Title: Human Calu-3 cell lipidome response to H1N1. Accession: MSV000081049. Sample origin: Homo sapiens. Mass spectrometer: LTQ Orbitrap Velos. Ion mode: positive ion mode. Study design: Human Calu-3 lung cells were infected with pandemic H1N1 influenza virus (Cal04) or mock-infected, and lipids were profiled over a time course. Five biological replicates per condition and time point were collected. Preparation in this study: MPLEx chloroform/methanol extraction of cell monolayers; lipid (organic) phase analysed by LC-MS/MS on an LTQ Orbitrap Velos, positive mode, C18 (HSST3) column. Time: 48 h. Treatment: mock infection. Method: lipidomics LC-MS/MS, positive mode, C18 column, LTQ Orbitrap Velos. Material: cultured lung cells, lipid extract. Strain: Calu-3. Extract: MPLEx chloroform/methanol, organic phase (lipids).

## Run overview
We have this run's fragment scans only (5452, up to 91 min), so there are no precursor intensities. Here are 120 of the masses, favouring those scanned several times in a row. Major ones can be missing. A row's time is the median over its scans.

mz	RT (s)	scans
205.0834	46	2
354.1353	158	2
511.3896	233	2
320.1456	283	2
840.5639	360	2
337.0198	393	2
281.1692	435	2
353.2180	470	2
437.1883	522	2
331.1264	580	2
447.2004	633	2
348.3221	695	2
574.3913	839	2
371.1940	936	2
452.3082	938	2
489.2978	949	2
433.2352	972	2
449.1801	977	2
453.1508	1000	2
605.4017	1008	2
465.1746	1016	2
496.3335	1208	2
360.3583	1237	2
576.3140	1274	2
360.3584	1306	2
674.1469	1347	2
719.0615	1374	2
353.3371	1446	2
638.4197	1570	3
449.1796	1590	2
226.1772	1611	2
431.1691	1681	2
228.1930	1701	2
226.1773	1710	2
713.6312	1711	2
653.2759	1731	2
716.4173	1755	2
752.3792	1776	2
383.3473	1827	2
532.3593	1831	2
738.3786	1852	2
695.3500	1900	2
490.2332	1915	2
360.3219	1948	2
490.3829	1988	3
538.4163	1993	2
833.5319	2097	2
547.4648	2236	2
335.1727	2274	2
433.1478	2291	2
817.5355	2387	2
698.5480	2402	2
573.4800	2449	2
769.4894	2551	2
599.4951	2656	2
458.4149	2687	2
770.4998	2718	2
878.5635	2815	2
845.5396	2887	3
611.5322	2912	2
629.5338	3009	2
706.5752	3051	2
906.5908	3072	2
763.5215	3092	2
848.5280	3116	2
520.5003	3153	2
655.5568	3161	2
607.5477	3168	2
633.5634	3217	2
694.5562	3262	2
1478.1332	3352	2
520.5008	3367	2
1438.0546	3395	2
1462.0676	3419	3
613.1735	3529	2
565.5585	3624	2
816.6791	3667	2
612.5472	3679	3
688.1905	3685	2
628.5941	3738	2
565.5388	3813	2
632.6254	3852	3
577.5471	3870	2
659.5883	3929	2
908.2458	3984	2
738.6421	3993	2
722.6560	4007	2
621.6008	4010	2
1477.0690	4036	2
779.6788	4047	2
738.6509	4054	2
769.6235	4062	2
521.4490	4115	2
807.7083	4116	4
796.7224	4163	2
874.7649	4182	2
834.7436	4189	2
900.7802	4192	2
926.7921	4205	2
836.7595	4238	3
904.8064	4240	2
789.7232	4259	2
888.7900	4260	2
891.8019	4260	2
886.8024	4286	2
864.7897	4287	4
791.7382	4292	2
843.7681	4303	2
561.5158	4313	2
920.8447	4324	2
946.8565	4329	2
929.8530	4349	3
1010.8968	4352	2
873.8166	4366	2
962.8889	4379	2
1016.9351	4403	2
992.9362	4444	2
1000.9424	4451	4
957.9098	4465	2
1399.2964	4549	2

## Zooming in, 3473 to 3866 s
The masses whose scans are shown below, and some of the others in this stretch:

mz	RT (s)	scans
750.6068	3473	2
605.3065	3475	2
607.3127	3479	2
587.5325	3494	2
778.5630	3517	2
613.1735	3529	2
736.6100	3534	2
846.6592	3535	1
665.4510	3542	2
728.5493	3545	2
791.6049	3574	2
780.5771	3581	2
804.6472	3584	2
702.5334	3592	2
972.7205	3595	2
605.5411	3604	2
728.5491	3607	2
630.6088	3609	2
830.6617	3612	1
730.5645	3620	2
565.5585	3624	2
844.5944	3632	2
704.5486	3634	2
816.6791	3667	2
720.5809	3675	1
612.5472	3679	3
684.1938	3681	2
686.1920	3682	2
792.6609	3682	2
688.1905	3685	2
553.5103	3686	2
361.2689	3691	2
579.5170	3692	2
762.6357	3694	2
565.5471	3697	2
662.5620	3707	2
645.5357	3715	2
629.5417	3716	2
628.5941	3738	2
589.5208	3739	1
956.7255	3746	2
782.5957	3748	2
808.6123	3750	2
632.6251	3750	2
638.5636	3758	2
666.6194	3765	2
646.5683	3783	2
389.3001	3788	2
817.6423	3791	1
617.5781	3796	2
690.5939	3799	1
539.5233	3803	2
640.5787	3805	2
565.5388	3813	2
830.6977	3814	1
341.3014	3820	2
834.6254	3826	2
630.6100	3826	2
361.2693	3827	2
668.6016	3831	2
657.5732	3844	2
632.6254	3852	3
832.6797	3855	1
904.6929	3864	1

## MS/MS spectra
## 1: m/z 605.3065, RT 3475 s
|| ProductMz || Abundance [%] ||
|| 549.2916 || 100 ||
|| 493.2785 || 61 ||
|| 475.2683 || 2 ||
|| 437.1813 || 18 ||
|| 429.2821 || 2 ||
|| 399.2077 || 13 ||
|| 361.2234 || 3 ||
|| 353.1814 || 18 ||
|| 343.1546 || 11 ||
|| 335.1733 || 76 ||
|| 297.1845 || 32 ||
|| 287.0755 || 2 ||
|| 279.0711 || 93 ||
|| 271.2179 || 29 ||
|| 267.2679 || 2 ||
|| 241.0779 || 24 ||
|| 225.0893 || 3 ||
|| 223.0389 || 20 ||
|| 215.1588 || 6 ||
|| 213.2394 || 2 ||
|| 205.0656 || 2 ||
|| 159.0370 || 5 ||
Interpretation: Candidate ion formulas, none certain: C31H45N2O10+, score 0.10.

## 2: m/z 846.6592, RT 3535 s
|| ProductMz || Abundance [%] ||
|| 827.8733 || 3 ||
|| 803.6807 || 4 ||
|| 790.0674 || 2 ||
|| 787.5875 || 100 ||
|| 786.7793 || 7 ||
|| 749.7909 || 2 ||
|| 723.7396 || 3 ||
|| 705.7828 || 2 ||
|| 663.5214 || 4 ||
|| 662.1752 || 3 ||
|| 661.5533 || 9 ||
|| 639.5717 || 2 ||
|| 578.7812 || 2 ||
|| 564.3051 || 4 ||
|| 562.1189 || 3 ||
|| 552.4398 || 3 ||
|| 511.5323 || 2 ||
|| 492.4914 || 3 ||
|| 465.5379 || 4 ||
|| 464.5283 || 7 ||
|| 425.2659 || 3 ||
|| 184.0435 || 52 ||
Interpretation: Ion formula probably C54H88NO6+.
Peak assignments:
m/z 661.5533 C45H73O3+
m/z 787.5875 C51H79O6+ (C3H9N lost)

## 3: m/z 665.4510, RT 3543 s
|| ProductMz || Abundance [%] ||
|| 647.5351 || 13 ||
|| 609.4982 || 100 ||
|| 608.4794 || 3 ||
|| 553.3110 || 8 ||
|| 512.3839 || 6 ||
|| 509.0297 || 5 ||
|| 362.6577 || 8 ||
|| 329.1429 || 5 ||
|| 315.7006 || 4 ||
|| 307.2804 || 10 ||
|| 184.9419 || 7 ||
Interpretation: Ion formula probably C42H64O4P+. The selected precursor is its M+2 isotope peak.

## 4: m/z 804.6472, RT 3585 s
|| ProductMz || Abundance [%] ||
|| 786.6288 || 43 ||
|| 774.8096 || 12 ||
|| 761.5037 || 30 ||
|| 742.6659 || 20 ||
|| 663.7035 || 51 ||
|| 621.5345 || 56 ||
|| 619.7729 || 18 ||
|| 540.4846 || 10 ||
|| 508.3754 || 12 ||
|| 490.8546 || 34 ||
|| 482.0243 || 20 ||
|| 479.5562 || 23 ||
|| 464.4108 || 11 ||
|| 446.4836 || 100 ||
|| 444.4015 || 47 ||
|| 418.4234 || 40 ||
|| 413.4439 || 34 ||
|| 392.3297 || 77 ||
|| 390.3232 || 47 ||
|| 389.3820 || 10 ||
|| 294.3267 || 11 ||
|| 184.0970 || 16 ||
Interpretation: Ion formula probably C45H91NO8P+. This scan alone may not settle the call.

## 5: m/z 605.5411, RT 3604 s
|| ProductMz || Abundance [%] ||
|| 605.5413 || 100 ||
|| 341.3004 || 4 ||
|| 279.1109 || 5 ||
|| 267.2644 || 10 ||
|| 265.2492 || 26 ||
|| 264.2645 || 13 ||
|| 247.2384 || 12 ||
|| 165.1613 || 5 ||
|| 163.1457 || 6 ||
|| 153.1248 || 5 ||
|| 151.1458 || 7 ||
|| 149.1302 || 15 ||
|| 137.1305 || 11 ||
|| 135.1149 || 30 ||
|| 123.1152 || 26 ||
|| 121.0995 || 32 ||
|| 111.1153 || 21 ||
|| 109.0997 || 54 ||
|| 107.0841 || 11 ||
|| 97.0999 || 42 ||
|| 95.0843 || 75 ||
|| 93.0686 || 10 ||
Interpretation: Ion formula probably C39H71O4+. The selected precursor is its M+2 isotope peak.

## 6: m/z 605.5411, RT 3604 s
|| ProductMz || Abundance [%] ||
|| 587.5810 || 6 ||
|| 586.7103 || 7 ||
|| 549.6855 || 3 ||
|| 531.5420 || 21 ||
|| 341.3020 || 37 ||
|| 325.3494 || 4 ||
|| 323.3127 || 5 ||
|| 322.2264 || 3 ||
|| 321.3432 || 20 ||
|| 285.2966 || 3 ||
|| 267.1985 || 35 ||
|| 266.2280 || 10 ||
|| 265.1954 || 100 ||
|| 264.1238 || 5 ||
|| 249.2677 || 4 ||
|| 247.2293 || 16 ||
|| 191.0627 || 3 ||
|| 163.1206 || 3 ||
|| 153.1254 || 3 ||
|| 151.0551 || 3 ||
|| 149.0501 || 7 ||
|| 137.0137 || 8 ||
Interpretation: Ion formula probably C39H71O4+. The selected precursor is its M+2 isotope peak.

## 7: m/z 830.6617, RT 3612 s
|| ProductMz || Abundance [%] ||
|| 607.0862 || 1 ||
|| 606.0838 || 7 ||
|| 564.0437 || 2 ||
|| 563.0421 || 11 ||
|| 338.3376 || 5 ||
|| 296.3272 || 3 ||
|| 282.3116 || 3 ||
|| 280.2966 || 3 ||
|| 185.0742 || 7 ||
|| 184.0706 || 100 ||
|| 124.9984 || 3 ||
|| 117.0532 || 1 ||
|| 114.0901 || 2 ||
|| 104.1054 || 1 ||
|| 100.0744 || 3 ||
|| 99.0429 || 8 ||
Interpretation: Ion formula probably C47H93NO8P+.

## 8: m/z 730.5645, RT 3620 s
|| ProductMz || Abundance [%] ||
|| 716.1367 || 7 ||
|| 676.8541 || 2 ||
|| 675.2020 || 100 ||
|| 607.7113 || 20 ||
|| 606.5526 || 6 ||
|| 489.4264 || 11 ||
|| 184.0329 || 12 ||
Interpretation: Ion formula probably C41H79NO7P+. The selected precursor is its M+2 isotope peak.

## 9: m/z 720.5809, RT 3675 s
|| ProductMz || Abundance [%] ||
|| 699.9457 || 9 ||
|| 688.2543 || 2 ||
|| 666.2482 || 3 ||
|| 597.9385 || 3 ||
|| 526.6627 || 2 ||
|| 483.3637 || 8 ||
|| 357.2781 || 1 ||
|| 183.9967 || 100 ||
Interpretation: Ion formula probably C40H81NO7P+. The selected precursor is its M+2 isotope peak.

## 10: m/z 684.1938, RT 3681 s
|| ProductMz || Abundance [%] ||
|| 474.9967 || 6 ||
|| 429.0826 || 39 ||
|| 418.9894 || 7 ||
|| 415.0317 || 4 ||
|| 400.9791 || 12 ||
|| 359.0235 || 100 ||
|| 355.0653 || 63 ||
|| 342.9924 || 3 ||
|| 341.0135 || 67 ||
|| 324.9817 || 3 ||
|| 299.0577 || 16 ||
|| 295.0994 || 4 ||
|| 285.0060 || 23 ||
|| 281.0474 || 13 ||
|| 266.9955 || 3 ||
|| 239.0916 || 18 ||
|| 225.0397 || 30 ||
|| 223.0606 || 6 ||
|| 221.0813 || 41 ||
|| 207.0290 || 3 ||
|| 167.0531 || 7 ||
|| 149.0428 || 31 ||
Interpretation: Reads as siloxane background ion.

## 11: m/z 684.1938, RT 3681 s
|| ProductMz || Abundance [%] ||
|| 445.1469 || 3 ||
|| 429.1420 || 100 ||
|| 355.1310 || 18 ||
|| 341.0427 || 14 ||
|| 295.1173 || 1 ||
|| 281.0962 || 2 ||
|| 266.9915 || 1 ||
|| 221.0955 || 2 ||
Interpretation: Reads as siloxane background ion. This scan alone may not settle the call.

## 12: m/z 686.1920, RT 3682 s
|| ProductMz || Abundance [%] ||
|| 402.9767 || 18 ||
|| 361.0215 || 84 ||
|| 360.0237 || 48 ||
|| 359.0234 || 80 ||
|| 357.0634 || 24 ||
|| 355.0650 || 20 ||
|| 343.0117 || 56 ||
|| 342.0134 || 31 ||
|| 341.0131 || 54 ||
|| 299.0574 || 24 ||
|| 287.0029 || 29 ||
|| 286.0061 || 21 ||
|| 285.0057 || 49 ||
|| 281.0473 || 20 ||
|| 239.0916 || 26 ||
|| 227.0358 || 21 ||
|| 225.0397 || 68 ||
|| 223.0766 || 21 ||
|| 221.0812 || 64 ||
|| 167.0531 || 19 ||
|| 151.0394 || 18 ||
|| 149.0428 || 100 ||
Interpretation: Reads as siloxane background ion.

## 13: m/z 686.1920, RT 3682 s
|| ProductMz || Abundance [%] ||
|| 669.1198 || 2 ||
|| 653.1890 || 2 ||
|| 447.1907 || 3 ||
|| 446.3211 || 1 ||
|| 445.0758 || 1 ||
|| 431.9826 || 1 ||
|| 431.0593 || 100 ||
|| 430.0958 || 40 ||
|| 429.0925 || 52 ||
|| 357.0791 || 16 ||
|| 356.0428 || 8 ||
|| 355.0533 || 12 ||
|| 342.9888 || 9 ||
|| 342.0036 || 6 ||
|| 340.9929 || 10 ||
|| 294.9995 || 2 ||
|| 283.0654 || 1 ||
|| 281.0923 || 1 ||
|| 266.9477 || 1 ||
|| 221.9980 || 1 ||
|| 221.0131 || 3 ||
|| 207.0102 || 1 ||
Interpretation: Ion formula probably C29H36NO18+. This scan alone may not settle the call.
Peak assignments:
m/z 429.0925 C17H19NO12+•
m/z 431.0593 C20H15O11+

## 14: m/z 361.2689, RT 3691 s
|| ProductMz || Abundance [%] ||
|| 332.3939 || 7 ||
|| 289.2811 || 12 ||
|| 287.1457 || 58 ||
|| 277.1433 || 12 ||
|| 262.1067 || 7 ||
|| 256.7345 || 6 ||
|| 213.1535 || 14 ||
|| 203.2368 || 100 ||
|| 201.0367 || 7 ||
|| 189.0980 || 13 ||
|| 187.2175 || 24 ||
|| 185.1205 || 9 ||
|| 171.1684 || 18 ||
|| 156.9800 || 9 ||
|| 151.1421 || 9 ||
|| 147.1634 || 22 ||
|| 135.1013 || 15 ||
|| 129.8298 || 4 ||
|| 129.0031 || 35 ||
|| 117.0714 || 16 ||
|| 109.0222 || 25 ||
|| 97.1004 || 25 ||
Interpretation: Low-mass fragments fit 135.1013 C6H15O3+, 97.1004 C7H13+.

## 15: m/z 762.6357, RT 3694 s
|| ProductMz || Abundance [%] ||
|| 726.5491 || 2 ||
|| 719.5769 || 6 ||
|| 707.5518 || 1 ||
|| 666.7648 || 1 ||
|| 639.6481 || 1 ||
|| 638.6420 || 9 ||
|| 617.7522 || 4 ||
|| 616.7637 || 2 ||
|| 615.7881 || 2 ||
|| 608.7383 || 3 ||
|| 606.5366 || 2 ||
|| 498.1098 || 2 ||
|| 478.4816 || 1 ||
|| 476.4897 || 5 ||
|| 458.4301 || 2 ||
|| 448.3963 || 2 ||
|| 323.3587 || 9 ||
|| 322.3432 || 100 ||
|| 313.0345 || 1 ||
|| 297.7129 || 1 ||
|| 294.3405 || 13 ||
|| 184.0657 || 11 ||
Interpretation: Ion formula C43H89NO7P+; adduct and structure open. This scan alone may not settle the call.

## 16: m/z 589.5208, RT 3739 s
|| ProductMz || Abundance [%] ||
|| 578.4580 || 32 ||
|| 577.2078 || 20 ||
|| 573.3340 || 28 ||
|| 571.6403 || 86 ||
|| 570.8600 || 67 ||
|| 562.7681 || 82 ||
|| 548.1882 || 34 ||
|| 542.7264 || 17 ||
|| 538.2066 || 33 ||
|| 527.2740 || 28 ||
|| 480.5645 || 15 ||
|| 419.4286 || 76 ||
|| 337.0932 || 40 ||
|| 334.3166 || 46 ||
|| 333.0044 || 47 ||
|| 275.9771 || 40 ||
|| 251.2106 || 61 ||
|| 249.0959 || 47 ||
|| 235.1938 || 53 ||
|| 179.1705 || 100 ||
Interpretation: Ion formula probably C38H69O4+. This scan alone may not settle the call.

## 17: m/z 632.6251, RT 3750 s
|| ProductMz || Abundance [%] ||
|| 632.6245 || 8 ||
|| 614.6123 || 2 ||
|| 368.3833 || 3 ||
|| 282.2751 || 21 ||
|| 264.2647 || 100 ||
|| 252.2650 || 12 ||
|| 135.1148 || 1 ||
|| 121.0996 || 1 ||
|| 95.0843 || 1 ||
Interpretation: Ion formula probably C42H80NO2+. The selected precursor is its M+2 isotope peak.

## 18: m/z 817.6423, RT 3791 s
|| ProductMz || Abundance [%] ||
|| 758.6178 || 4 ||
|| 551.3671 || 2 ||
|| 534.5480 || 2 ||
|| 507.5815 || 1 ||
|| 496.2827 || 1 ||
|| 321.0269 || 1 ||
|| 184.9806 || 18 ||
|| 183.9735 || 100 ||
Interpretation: Ion formula probably C45H90N2O8P+.

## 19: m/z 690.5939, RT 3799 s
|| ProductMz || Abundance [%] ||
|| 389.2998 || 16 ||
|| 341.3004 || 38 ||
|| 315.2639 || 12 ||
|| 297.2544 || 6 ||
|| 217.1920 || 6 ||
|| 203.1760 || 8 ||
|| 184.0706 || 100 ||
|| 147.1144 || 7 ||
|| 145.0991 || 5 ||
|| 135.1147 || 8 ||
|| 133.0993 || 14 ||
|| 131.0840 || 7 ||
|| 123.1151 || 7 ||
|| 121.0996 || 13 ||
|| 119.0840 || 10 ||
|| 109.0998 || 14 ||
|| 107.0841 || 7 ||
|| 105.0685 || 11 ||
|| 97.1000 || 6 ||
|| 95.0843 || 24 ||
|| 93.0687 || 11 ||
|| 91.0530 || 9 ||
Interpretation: Reads as inorganic or metal-containing ion. This scan alone may not settle the call.

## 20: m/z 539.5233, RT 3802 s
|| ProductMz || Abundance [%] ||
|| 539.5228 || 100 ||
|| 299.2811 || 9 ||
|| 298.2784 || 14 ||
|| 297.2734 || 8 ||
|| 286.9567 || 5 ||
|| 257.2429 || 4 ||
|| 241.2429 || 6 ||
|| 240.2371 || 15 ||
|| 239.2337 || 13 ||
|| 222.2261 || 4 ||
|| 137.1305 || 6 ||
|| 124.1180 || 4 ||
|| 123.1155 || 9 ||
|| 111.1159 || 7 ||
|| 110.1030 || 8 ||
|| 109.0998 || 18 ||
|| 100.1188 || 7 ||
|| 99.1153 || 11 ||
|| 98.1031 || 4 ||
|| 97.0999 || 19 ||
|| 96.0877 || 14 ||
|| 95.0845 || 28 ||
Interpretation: Low-mass fragments fit 111.1159 C8H15+.

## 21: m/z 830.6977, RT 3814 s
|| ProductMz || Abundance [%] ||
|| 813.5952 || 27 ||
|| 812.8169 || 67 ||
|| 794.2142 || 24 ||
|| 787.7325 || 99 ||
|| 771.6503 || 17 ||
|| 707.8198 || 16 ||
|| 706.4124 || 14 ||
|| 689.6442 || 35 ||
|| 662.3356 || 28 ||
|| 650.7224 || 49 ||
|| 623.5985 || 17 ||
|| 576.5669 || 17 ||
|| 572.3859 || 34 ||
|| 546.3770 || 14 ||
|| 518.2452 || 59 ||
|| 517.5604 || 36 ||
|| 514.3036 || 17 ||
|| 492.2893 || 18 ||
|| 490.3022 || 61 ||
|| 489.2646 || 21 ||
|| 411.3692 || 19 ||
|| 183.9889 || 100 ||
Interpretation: Ion formula probably C48H97NO7P+. This scan alone may not settle the call.

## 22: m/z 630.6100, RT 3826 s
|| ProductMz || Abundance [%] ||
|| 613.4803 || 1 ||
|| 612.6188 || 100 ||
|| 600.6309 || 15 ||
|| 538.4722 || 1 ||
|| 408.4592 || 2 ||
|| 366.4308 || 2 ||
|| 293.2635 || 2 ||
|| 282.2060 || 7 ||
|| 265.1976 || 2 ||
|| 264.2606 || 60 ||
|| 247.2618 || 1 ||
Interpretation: Reads as inorganic or metal-containing ion. This scan alone may not settle the call.

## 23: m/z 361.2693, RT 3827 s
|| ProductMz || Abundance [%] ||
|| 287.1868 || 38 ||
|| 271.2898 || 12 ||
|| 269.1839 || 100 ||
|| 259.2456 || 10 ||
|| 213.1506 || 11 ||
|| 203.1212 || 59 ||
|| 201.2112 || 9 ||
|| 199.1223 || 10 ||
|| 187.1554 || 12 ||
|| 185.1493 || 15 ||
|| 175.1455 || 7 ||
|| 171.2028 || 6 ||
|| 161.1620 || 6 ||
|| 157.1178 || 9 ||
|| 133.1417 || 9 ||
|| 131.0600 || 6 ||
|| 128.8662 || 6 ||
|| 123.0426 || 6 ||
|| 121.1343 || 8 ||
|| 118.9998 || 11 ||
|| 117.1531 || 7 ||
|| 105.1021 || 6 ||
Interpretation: Low-mass fragments fit 131.0600 C8H7N2+, 105.1021 C4H13N2O+.

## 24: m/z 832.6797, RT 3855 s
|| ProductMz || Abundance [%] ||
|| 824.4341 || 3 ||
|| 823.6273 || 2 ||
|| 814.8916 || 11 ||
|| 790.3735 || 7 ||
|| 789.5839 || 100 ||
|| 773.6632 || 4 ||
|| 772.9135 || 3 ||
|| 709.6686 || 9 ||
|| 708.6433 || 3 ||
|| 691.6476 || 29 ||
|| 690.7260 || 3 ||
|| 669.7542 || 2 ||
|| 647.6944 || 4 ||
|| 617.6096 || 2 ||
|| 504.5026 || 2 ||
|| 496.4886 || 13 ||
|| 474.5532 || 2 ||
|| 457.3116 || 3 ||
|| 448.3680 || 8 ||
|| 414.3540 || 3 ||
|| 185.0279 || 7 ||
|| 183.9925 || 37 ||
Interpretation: Ion formula probably C47H95NO8P+. This scan alone may not settle the call. Some main peaks are unassigned, so the spectrum may be mixed.

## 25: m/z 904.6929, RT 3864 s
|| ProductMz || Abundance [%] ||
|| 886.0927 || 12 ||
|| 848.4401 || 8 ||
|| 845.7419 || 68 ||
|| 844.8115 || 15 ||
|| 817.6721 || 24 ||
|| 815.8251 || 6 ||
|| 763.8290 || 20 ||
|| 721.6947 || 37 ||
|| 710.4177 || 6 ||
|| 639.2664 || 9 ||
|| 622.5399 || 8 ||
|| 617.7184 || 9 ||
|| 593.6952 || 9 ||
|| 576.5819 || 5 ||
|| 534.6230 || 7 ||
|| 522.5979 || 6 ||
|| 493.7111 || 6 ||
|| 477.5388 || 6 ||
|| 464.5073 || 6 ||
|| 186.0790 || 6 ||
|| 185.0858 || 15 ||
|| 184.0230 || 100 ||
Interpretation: Ion formula probably C50H97NO10P+. The selected precursor is its M+2 isotope peak.

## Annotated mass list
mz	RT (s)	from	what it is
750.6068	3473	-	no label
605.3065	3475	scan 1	no label
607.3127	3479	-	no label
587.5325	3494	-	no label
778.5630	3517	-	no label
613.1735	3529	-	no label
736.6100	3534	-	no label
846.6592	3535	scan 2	tentatively C54H88NO6+
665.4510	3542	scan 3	perhaps an isotope peak of C42H64O4P+
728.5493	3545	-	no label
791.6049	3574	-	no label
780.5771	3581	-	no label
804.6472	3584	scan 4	tentatively C45H91NO8P+
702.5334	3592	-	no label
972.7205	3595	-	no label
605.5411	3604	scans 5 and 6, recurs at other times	perhaps an isotope peak of C39H71O4+ (perhaps background, or a peak's tail)
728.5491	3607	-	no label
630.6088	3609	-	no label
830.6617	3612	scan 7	tentatively C47H93NO8P+
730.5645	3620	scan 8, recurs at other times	perhaps an isotope peak of C41H79NO7P+ (perhaps background, or a peak's tail)
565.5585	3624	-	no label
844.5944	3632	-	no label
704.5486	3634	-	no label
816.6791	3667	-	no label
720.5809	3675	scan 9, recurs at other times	perhaps an isotope peak of C40H81NO7P+ (perhaps background, or a peak's tail)
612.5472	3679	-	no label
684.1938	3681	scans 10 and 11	probably a siloxane background ion
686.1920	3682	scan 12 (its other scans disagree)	probably a siloxane background ion
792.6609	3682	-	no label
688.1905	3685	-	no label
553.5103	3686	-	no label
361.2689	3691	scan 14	no label
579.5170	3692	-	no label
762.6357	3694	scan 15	probably C43H89NO7P+
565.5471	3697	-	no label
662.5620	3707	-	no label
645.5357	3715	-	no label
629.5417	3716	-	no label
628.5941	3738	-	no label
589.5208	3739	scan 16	tentatively C38H69O4+
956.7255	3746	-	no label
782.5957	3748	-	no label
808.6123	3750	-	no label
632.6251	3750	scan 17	perhaps an isotope peak of C42H80NO2+
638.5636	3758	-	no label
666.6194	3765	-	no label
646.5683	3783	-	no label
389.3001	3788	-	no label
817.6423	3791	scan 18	tentatively C45H90N2O8P+
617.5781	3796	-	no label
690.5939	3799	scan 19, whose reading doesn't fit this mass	no label
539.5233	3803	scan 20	no label
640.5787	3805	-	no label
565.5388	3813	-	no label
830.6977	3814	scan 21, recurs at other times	tentatively C48H97NO7P+ (perhaps background, or a peak's tail)
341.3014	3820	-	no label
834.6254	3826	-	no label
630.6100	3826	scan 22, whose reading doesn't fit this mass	no label
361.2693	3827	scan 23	no label
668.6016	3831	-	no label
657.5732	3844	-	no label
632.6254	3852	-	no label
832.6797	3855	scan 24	tentatively C47H95NO8P+ (the spectrum may be mixed)
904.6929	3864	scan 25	perhaps an isotope peak of C50H97NO10P+